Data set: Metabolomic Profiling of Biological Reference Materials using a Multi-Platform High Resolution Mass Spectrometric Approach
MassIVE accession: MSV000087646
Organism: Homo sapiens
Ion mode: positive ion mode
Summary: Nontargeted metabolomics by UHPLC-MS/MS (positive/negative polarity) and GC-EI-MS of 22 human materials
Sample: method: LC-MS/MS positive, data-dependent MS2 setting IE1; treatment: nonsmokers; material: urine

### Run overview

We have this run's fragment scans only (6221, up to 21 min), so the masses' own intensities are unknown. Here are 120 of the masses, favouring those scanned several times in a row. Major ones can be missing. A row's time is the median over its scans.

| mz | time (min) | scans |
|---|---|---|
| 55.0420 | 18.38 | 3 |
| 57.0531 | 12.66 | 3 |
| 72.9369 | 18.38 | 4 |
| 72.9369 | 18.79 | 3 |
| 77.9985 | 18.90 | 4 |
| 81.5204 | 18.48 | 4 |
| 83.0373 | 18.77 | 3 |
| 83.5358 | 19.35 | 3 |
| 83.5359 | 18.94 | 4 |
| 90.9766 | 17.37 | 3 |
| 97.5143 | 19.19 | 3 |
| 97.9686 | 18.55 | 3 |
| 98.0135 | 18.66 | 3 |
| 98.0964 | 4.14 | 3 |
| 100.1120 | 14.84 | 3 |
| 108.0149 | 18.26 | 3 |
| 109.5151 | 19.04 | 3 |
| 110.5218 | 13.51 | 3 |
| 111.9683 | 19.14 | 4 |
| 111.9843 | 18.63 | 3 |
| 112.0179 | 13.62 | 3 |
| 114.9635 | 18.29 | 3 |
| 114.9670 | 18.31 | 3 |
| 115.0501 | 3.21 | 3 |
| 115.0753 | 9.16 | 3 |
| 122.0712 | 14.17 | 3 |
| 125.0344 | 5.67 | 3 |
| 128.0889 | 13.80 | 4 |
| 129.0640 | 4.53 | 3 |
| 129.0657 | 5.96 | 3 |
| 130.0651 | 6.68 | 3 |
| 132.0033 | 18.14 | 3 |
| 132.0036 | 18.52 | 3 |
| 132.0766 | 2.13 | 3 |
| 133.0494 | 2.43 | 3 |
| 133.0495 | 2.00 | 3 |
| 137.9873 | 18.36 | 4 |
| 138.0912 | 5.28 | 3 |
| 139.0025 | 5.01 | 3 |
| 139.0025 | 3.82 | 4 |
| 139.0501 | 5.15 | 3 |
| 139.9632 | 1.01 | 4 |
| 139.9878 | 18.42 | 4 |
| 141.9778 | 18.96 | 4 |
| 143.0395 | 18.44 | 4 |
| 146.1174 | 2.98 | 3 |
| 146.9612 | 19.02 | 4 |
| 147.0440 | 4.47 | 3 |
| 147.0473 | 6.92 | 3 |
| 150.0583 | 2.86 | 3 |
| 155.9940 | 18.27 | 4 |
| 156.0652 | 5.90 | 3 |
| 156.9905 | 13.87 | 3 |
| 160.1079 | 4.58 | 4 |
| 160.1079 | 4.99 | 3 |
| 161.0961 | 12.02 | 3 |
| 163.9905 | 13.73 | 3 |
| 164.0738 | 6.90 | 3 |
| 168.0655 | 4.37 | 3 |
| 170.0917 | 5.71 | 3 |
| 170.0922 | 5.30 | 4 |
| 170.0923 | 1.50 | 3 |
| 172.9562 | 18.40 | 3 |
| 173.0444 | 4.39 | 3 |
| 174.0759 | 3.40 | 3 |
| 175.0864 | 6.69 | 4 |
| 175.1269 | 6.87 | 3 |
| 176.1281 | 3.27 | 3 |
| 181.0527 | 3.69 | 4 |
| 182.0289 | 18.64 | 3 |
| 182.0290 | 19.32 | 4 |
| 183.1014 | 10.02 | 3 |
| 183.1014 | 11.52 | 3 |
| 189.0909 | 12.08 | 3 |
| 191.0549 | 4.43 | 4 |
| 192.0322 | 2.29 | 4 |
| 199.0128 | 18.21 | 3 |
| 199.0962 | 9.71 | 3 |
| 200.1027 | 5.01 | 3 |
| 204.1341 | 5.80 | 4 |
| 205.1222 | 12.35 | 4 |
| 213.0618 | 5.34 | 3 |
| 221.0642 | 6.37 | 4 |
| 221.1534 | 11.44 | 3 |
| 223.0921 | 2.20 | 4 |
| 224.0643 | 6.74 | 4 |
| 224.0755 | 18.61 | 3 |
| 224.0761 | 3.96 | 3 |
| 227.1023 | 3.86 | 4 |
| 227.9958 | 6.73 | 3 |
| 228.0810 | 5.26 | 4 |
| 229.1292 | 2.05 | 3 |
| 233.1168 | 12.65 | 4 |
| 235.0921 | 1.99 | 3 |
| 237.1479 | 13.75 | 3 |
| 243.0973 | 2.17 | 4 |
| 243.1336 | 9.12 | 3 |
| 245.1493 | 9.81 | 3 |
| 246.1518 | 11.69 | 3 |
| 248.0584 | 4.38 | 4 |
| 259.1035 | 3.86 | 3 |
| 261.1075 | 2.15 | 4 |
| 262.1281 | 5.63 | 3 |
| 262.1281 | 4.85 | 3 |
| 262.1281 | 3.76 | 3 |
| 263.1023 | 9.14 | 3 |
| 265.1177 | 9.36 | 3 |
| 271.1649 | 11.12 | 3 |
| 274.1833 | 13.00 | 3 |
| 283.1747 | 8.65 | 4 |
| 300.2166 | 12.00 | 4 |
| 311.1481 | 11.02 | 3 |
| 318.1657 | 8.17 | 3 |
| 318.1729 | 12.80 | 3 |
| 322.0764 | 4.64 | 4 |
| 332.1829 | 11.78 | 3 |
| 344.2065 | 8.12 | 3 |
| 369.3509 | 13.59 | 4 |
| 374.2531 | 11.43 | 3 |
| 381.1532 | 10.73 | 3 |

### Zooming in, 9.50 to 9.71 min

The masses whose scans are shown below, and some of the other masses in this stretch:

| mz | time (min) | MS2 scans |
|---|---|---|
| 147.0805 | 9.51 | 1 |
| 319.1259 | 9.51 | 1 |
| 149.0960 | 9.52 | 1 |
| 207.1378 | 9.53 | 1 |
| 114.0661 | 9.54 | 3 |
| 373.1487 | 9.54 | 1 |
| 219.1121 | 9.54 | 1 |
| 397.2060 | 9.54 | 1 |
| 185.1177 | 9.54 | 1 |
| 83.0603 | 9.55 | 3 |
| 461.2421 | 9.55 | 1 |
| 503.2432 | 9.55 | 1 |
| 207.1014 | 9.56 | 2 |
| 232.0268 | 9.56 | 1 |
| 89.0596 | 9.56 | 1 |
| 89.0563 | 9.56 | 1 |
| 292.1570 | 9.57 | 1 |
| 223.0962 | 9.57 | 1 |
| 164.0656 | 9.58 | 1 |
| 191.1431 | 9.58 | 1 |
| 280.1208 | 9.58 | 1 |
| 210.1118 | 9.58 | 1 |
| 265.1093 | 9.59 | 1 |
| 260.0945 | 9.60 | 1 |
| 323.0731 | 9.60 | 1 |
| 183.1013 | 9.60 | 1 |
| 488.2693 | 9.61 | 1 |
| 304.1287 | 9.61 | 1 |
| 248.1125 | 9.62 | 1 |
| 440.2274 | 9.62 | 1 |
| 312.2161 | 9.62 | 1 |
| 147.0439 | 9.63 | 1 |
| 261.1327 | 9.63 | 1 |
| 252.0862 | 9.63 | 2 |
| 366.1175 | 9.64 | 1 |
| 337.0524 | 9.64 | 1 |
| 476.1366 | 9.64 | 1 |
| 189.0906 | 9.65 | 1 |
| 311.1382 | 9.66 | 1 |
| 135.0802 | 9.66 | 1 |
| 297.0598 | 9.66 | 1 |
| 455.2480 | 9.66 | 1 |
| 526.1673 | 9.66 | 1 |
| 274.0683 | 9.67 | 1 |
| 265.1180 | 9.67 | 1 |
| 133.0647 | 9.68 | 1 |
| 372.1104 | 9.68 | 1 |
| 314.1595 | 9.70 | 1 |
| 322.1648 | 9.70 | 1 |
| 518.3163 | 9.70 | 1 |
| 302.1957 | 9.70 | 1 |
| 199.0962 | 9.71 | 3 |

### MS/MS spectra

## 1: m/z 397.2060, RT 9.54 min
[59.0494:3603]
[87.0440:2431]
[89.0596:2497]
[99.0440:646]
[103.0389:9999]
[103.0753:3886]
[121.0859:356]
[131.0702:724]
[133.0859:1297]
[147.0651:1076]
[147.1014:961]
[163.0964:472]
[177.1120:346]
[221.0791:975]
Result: Candidate ion formulas, none certain: C17H33O10+, score 0.88. If right, neutral C17H32O10, [M+H]+. Assuming C17H33O10+: assigned ions: 163.0964 C7H15O4+, 147.1014 C7H15O3+, 147.0651 C6H11O4+, 133.0859 C6H13O3+, 131.0702 C6H11O3+, 103.0753 C5H11O2+, 103.0389 C4H7O3+, 99.0440 C5H7O2+, 89.0596 C4H9O2+, 87.0440 C4H7O2+, 59.0494 C3H7O+.

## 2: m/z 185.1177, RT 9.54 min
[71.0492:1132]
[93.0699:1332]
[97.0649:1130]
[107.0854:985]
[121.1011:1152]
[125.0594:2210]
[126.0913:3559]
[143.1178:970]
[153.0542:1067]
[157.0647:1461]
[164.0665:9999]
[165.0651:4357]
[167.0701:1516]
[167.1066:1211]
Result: Best ion formula, uncertain: C10H17O3+. A better scan would help confirm this. Much of the strong signal is not assigned to this ion.

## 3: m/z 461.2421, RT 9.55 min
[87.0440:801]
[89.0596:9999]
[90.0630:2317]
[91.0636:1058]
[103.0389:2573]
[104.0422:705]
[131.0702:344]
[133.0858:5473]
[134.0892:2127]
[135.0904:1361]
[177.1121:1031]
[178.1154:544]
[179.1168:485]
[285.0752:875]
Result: Low-mass fragments fit 133.0858 C6H13O3+, 103.0389 C4H7O3+, 89.0596 C4H9O2+, 87.0440 C4H7O2+.

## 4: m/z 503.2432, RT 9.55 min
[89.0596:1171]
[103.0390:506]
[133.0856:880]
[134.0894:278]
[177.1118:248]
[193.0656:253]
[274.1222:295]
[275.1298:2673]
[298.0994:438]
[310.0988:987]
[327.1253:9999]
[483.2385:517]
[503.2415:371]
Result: Low-mass fragments fit 133.0856 C6H13O3+, 103.0390 C4H7O3+, 89.0596 C4H9O2+.

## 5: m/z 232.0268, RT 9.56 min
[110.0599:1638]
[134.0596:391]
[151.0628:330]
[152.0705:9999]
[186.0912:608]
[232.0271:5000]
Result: Likely Paracetamol sulfate, CC(=O)Nc1ccc(OS(=O)(=O)O)cc1 (C8H9NO5S, [M+H]+). Class: Organic sulfuric acids and derivatives.
Possible structures for C8H9NO5S [M+H]+ (probability): Paracetamol sulfate, CC(=O)Nc1ccc(OS(=O)(=O)O)cc1, p=0.74 | other, p=0.26
Annotated peaks: 232.0271 = C8H10NO5S+ (precursor) | 152.0705 = C8H10NO2+ | 110.0599 = C6H8NO+

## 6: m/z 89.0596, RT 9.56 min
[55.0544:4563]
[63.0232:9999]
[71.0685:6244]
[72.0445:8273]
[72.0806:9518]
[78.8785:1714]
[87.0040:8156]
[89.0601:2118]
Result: Best ion formula, uncertain: C4H9O2+. May be an in-source fragment.

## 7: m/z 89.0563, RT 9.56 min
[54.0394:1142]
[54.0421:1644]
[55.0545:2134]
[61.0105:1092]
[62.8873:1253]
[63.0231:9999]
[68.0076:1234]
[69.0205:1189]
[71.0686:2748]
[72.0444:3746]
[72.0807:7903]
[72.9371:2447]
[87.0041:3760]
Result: Unassigned.

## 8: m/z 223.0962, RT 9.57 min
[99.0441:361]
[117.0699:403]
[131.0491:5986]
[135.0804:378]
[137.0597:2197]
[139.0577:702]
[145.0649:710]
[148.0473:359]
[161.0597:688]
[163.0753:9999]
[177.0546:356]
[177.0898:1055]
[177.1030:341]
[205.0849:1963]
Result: C12H15O4+; most likely C12H14O4 as [M+H]+. No structure assigned.
Possible structures for C12H14O4 [M+H]+ (probability): coniferyl acetate, COc1cc(C=CCOC(C)=O)ccc1O, p=0.18 | other, p=0.82
Annotated peaks: 205.0849 = C12H13O3+ | 163.0753 = C10H11O2+ | 161.0597 = C10H9O2+ | 145.0649 = C10H9O+ | 137.0597 = C8H9O2+ | 131.0491 = C9H7O+ | 117.0699 = C9H9+

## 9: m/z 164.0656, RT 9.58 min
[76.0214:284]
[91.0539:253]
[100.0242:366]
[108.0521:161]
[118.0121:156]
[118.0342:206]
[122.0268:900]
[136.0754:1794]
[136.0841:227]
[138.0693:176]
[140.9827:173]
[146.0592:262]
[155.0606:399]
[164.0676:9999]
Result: Low-mass fragments fit 91.0539 C7H7+.

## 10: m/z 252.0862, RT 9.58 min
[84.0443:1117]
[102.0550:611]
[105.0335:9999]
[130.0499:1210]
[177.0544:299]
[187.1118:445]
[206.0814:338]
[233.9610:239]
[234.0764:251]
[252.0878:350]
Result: 2-(phenylcarbonylamino)pentanedioic acid, C12H13NO5, [M+H]+, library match (level 2). SMILES O=C(O)CCC(NC(=O)c1ccccc1)C(=O)O.
Annotated peaks: 252.0878 = C12H14NO5+ (precursor) | 234.0764 = C12H12NO4+ | 206.0814 = C11H12NO3+ | 130.0499 = C5H8NO3+ | 105.0335 = C7H5O+ benzoyl | 102.0550 = C4H8NO2+ | 84.0443 = C4H6NO+

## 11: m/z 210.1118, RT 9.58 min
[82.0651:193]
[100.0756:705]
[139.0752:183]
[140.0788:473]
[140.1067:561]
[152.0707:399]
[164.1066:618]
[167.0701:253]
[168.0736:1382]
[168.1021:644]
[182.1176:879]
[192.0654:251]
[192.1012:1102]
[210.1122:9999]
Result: The ion is C11H16NO3+.
Annotated peaks: 210.1122 = C11H16NO3+ (precursor) | 192.1012 = C11H14NO2+ | 182.1176 = C10H16NO2+ | 168.1021 = C9H14NO2+ | 167.0701 = C9H11O3+ | 164.1066 = C10H14NO+ | 152.0707 = C8H10NO2+ | 140.1067 = C8H14NO+ | 139.0752 = C8H11O2+ | 100.0756 = C5H10NO+ | 82.0651 = C5H8N+

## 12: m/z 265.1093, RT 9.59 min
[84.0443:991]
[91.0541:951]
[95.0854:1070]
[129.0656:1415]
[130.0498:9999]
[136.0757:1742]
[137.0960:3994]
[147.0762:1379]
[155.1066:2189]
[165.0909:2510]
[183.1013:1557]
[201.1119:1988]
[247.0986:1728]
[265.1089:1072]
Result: Neutral losses: H2O to 247.0986. Low-mass fragments fit 155.1066 C9H15O2+, 137.0960 C9H13O+, 136.0757 C8H10NO+, 95.0854 C7H11+, 91.0541 C7H7+, 84.0443 C4H6NO+.

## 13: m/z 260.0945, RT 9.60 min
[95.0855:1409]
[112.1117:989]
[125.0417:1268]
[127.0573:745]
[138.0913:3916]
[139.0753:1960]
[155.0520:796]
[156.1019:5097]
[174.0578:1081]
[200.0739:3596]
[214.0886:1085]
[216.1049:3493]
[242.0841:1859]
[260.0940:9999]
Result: The ion is C11H18NO4S+.
Annotated peaks: 260.0940 = C11H18NO4S+ (precursor) | 242.0841 = C11H16NO3S+ | 216.1049 = C10H18NO2S+ | 214.0886 = C10H16NO2S+ | 200.0739 = C9H14NO2S+ | 174.0578 = C7H12NO2S+ | 156.1019 = C8H14NO2+ | 155.0520 = C8H11OS+ | 139.0753 = C8H11O2+ | 138.0913 = C8H12NO+ | 127.0573 = C7H11S+ | 125.0417 = C7H9S+ | 112.1117 = C7H14N+ | 95.0855 = C7H11+

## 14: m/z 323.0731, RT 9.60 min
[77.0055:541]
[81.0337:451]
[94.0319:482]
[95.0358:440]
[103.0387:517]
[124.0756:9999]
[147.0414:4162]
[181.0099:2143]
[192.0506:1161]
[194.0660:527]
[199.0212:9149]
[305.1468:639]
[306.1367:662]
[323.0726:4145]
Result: Best ion formula, uncertain: C13H16NaO8+.
Annotated peaks: 323.0726 = C13H16NaO8+ (precursor) | 199.0212 = C6H8NaO6+ | 181.0099 = C6H6NaO5+ | 147.0414 = C7H8NaO2+ | 103.0387 = C4H7O3+ | 81.0337 = C5H5O+

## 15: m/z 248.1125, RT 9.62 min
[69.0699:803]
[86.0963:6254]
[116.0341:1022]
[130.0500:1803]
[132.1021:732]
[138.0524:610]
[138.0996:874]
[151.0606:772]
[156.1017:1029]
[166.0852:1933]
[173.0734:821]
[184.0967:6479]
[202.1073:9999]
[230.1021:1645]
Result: C10H18NO6+; most likely C10H17NO6 as [M+H]+. No structure assigned. Class: Carboxylic acids and derivatives.
Possible structures for C10H17NO6 [M+H]+ (probability): CCC(C)C(NC(=O)C(O)CC(=O)O)C(=O)O (in silico), p=0.16 | CCC(C)C(NC(=O)CC(O)C(=O)O)C(=O)O, p=0.05 | other, p=0.79
Annotated peaks: 230.1021 = C10H16NO5+ | 202.1073 = C9H16NO4+ | 184.0967 = C9H14NO3+ | 166.0852 = C9H12NO2+ | 156.1017 = C8H14NO2+ | 151.0606 = C5H11O5+ | 132.1021 = C6H14NO2+ | 130.0500 = C5H8NO3+ | 116.0341 = C4H6NO3+ | 86.0963 = C5H12N+ | 69.0699 = C5H9+

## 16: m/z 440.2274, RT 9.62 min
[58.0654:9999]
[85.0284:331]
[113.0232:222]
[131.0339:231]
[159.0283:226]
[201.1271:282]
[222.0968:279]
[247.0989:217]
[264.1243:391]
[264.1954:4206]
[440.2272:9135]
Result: C22H34NO8+; most likely C22H33NO8 as [M+H]+. No structure assigned.
Possible structures for C22H33NO8 [M+H]+ (probability): CN(C)CC(c1ccc(OC2OC(C(=O)O)C(O)C(O)C2O)cc1)C1(O)CCCCC1, p=0.50 | other, p=0.50
Annotated peaks: 440.2272 = C22H34NO8+ (precursor) | 264.1954 = C16H26NO2+ | 58.0654 = C3H8N+

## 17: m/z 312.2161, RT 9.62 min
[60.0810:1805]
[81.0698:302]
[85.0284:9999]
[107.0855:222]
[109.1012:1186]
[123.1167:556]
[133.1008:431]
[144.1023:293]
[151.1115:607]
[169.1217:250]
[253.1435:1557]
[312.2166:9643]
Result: acylcarnitine; CAR 10:2; C17H29NO4; [M+H]+.
Annotated peaks: 312.2166 = C17H30NO4+ (precursor) | 253.1435 = C14H21O4+ | 151.1115 = C10H15O+ | 133.1008 = C10H13+ | 123.1167 = C9H15+ | 109.1012 = C8H13+ | 85.0284 = C4H5O2+ | 60.0810 = C3H10N+

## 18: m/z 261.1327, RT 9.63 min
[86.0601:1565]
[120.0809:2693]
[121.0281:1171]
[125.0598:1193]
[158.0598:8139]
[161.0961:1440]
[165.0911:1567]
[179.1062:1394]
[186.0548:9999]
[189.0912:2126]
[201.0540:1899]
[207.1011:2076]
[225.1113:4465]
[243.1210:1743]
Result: Neutral losses: 2 H2O to 225.1113, 3 H2O to 207.1011. Low-mass fragments fit 125.0598 C7H9O2+, 120.0809 C8H10N+, 86.0601 C4H8NO+.

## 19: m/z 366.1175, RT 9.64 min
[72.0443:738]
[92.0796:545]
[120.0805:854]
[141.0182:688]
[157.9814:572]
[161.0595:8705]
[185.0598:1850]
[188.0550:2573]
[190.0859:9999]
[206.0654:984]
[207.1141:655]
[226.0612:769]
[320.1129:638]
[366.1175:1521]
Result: Best ion formula, uncertain: C17H20NO8+.
Annotated peaks: 366.1175 = C17H20NO8+ (precursor) | 320.1129 = C16H18NO6+ | 206.0654 = C7H12NO6+ | 190.0859 = C11H12NO2+ | 188.0550 = C7H10NO5+ | 185.0598 = C12H9O2+ | 161.0595 = C10H9O2+ | 141.0182 = C6H5O4+ | 120.0805 = C8H10N+ | 72.0443 = C3H6NO+

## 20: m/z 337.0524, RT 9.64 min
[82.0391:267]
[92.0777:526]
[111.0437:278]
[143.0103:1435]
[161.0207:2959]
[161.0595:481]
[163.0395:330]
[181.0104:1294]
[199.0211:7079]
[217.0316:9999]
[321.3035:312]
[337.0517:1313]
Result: C13H14NaO9+; most likely C13H14O9 as [M+Na]+. No structure assigned. Class: Organooxygen compounds.
Possible structures for C13H14O9 [M+Na]+ (probability): Salicylacyl glucuronide, O=C(OC1OC(C(=O)O)C(O)C(O)C1O)c1ccccc1O, p=0.43 | 1-Salicylate glucuronide, O=C(O)c1ccccc1OC1OC(C(=O)O)C(O)C(O)C1O, p=0.06 | other, p=0.51
Annotated peaks: 337.0517 = C13H14NaO9+ (precursor) | 217.0316 = C6H10NaO7+ | 199.0211 = C6H8NaO6+ | 181.0104 = C6H6NaO5+ | 161.0595 = C10H9O2+ | 161.0207 = C7H6NaO3+ | 143.0103 = C7H4NaO2+

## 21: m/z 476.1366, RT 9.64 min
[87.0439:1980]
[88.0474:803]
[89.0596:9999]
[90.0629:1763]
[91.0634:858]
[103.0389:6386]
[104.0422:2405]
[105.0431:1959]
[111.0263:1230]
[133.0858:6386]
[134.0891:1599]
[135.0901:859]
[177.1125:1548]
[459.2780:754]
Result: Candidate ion formulas, none certain: C23H26NO8S+, score 0.45. Low-mass fragments fit 133.0858 C6H13O3+, 103.0389 C4H7O3+, 89.0596 C4H9O2+, 87.0439 C4H7O2+.

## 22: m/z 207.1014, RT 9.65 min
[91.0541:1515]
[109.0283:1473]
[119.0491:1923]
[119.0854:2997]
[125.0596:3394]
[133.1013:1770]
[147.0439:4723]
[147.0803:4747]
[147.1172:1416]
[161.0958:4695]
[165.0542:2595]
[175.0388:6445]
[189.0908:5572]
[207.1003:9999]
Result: The ion is C12H15O3+.
Annotated peaks: 207.1003 = C12H15O3+ (precursor) | 189.0908 = C12H13O2+ | 165.0542 = C9H9O3+ | 161.0958 = C11H13O+ | 147.0803 = C10H11O+ | 147.0439 = C9H7O2+ | 133.1013 = C10H13+ | 125.0596 = C7H9O2+ | 119.0854 = C9H11+ | 119.0491 = C8H7O+ | 109.0283 = C6H5O2+ | 91.0541 = C7H7+

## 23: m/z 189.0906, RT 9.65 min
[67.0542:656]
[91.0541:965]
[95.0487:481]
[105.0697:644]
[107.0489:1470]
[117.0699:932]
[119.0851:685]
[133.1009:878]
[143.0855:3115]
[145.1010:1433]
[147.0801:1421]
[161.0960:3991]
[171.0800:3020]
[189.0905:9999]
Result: The ion is C12H13O2+.
Annotated peaks: 189.0905 = C12H13O2+ (precursor) | 171.0800 = C12H11O+ | 161.0960 = C11H13O+ | 147.0801 = C10H11O+ | 145.1010 = C11H13+ | 143.0855 = C11H11+ | 133.1009 = C10H13+ | 119.0851 = C9H11+ | 117.0699 = C9H9+ | 107.0489 = C7H7O+ | 105.0697 = C8H9+ | 95.0487 = C6H7O+ | 91.0541 = C7H7+ | 67.0542 = C5H7+

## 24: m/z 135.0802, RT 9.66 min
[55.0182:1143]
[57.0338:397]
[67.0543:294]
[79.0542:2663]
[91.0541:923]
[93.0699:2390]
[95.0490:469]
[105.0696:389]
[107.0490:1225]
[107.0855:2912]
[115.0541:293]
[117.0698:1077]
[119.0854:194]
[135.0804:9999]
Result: The ion is C9H11O+.
Annotated peaks: 135.0804 = C9H11O+ (precursor) | 117.0698 = C9H9+ | 107.0855 = C8H11+ | 107.0490 = C7H7O+ | 105.0696 = C8H9+ | 95.0490 = C6H7O+ | 93.0699 = C7H9+ | 91.0541 = C7H7+ | 79.0542 = C6H7+ | 67.0543 = C5H7+ | 57.0338 = C3H5O+ | 55.0182 = C3H3O+

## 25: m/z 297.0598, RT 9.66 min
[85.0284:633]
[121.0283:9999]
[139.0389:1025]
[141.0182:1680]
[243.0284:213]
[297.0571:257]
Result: The ion is C13H13O8+.
Possible structures for C13H14O9 [M+H-H2O]+ (probability): 1-Salicylate glucuronide, O=C(O)c1ccccc1OC1OC(C(=O)O)C(O)C(O)C1O, p=0.21 | Salicylacyl glucuronide, O=C(OC1OC(C(=O)O)C(O)C(O)C1O)c1ccccc1O, p=0.06 | other, p=0.73
Annotated peaks: 297.0571 = C13H13O8+ (precursor) | 141.0182 = C6H5O4+ | 139.0389 = C7H7O3+ | 121.0283 = C7H5O2+ | 85.0284 = C4H5O2+

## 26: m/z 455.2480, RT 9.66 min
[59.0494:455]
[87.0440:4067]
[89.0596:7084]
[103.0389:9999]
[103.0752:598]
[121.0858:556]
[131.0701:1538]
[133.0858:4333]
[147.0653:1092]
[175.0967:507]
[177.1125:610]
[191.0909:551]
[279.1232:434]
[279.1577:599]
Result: The ion is C20H39O11+.
Possible structures for C20H38O11 [M+H]+ (probability): O=C1COCCOCCOCCOCCOCCOCCOCCOCCOCCO1 (in silico), p=0.13 | COC(=O)CCOCCOCCOCCOCCOCCOCCOCCC(=O)OC, p=0.09 | other, p=0.78
Annotated peaks: 191.0909 = C8H15O5+ | 177.1125 = C8H17O4+ | 175.0967 = C8H15O4+ | 147.0653 = C6H11O4+ | 133.0858 = C6H13O3+ | 131.0701 = C6H11O3+ | 121.0858 = C5H13O3+ | 103.0752 = C5H11O2+ | 103.0389 = C4H7O3+ | 89.0596 = C4H9O2+ | 87.0440 = C4H7O2+ | 59.0494 = C3H7O+

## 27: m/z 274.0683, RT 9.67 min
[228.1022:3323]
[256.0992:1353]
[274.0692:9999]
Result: Appears at about the same time as scan 10, and together they fit one molecule, C12H13NO5, as [M+H]+ there and [M+Na]+ here. So this ion is probably C12H13NNaO5+.

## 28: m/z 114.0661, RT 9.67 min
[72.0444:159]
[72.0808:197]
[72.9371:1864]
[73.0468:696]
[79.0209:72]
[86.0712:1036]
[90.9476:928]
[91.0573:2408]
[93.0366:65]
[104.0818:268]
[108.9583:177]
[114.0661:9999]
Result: Best ion formula, uncertain: C4H8N3O+. This spectrum alone may not be enough to confirm it.

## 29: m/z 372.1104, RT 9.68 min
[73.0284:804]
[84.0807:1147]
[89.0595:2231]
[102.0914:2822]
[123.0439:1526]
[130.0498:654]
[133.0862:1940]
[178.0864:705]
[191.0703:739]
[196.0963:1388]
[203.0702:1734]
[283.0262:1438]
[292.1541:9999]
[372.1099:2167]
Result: Candidate ion formulas, none certain: C16H22NO7S+, score 0.38. Neutral losses: SO3 to 292.1541. Low-mass fragments fit 133.0862 C6H13O3+, 130.0498 C5H8NO3+, 123.0439 C7H7O2+, 102.0914 C5H12NO+, 89.0595 C4H9O2+, 84.0807 C5H10N+, 73.0284 C3H5O2+.

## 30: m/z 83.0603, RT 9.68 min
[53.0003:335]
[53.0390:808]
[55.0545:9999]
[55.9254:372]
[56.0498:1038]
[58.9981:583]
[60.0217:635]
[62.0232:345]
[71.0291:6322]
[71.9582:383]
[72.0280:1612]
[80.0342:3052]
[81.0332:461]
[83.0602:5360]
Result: C4H7N2+; most likely C4H6N2 as [M+H]+. No structure assigned.

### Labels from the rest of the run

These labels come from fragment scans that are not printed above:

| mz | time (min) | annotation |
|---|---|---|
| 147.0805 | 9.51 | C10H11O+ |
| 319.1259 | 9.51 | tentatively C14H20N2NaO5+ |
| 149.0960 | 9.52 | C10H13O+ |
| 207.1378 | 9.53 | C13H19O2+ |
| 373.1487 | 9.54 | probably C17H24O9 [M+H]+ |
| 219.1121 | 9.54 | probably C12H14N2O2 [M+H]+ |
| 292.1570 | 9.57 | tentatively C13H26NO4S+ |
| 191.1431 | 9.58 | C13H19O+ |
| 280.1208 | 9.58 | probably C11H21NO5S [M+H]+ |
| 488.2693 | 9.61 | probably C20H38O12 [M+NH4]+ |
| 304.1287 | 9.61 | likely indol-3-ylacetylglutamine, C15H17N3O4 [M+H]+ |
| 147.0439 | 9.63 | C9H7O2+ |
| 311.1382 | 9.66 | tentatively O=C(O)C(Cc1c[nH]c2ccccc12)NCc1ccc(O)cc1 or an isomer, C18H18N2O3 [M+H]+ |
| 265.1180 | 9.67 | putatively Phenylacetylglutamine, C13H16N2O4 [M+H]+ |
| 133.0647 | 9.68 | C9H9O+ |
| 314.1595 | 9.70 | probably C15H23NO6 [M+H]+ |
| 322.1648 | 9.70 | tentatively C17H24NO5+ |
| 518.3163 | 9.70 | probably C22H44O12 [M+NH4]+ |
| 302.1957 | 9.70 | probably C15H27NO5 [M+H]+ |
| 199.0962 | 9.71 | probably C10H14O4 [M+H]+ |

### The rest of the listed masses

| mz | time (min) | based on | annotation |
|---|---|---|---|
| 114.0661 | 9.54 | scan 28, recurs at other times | tentatively C4H8N3O+ (perhaps background, or a peak's tail) |
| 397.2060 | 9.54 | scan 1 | unassigned |
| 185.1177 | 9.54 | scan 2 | tentatively C10H17O3+ (the spectrum may be mixed) |
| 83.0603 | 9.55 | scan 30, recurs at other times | probably C4H6N2 [M+H]+ (perhaps background, or a peak's tail) |
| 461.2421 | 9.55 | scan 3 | unassigned |
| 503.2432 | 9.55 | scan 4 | unassigned |
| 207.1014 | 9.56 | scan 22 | C12H15O3+ |
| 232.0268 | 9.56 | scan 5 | likely Paracetamol sulfate, C8H9NO5S [M+H]+ |
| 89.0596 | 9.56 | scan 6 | tentatively C4H9O2+ |
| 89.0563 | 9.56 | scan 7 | unassigned |
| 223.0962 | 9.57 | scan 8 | probably C12H14O4 [M+H]+ |
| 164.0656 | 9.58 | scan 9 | unassigned |
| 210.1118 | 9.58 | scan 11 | C11H16NO3+ |
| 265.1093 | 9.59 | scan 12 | unassigned |
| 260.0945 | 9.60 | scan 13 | C11H18NO4S+ |
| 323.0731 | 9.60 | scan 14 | tentatively C13H16NaO8+ |
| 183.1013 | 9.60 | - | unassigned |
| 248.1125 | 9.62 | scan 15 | probably C10H17NO6 [M+H]+ |
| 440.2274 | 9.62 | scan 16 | probably C22H33NO8 [M+H]+ |
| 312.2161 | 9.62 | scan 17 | CAR 10:2, C17H29NO4 [M+H]+ |
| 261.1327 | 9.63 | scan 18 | unassigned |
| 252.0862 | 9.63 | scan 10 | putatively 2-(phenylcarbonylamino)pentanedioic acid, C12H13NO5 [M+H]+ |
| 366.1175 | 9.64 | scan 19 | tentatively C17H20NO8+ |
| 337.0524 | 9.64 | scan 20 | probably C13H14O9 [M+Na]+ |
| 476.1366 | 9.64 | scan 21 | unassigned |
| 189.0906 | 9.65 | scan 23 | C12H13O2+ |
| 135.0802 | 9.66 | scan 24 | C9H11O+ |
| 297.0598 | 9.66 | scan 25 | C13H13O8+ |
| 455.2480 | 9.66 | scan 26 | C20H39O11+ |
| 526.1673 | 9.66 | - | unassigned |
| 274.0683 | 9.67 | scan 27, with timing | probably [M+Na]+ of the molecule that gives 252.0862 (putatively 2-(phenylcarbonylamino)pentanedioic acid) |
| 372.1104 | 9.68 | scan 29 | unassigned |

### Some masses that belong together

- At 9.63 min, 2 masses probably come from one molecule, putatively 2-(phenylcarbonylamino)pentanedioic acid (C12H13NO5): 252.0862 [M+H]+ and 274.0683 [M+Na]+.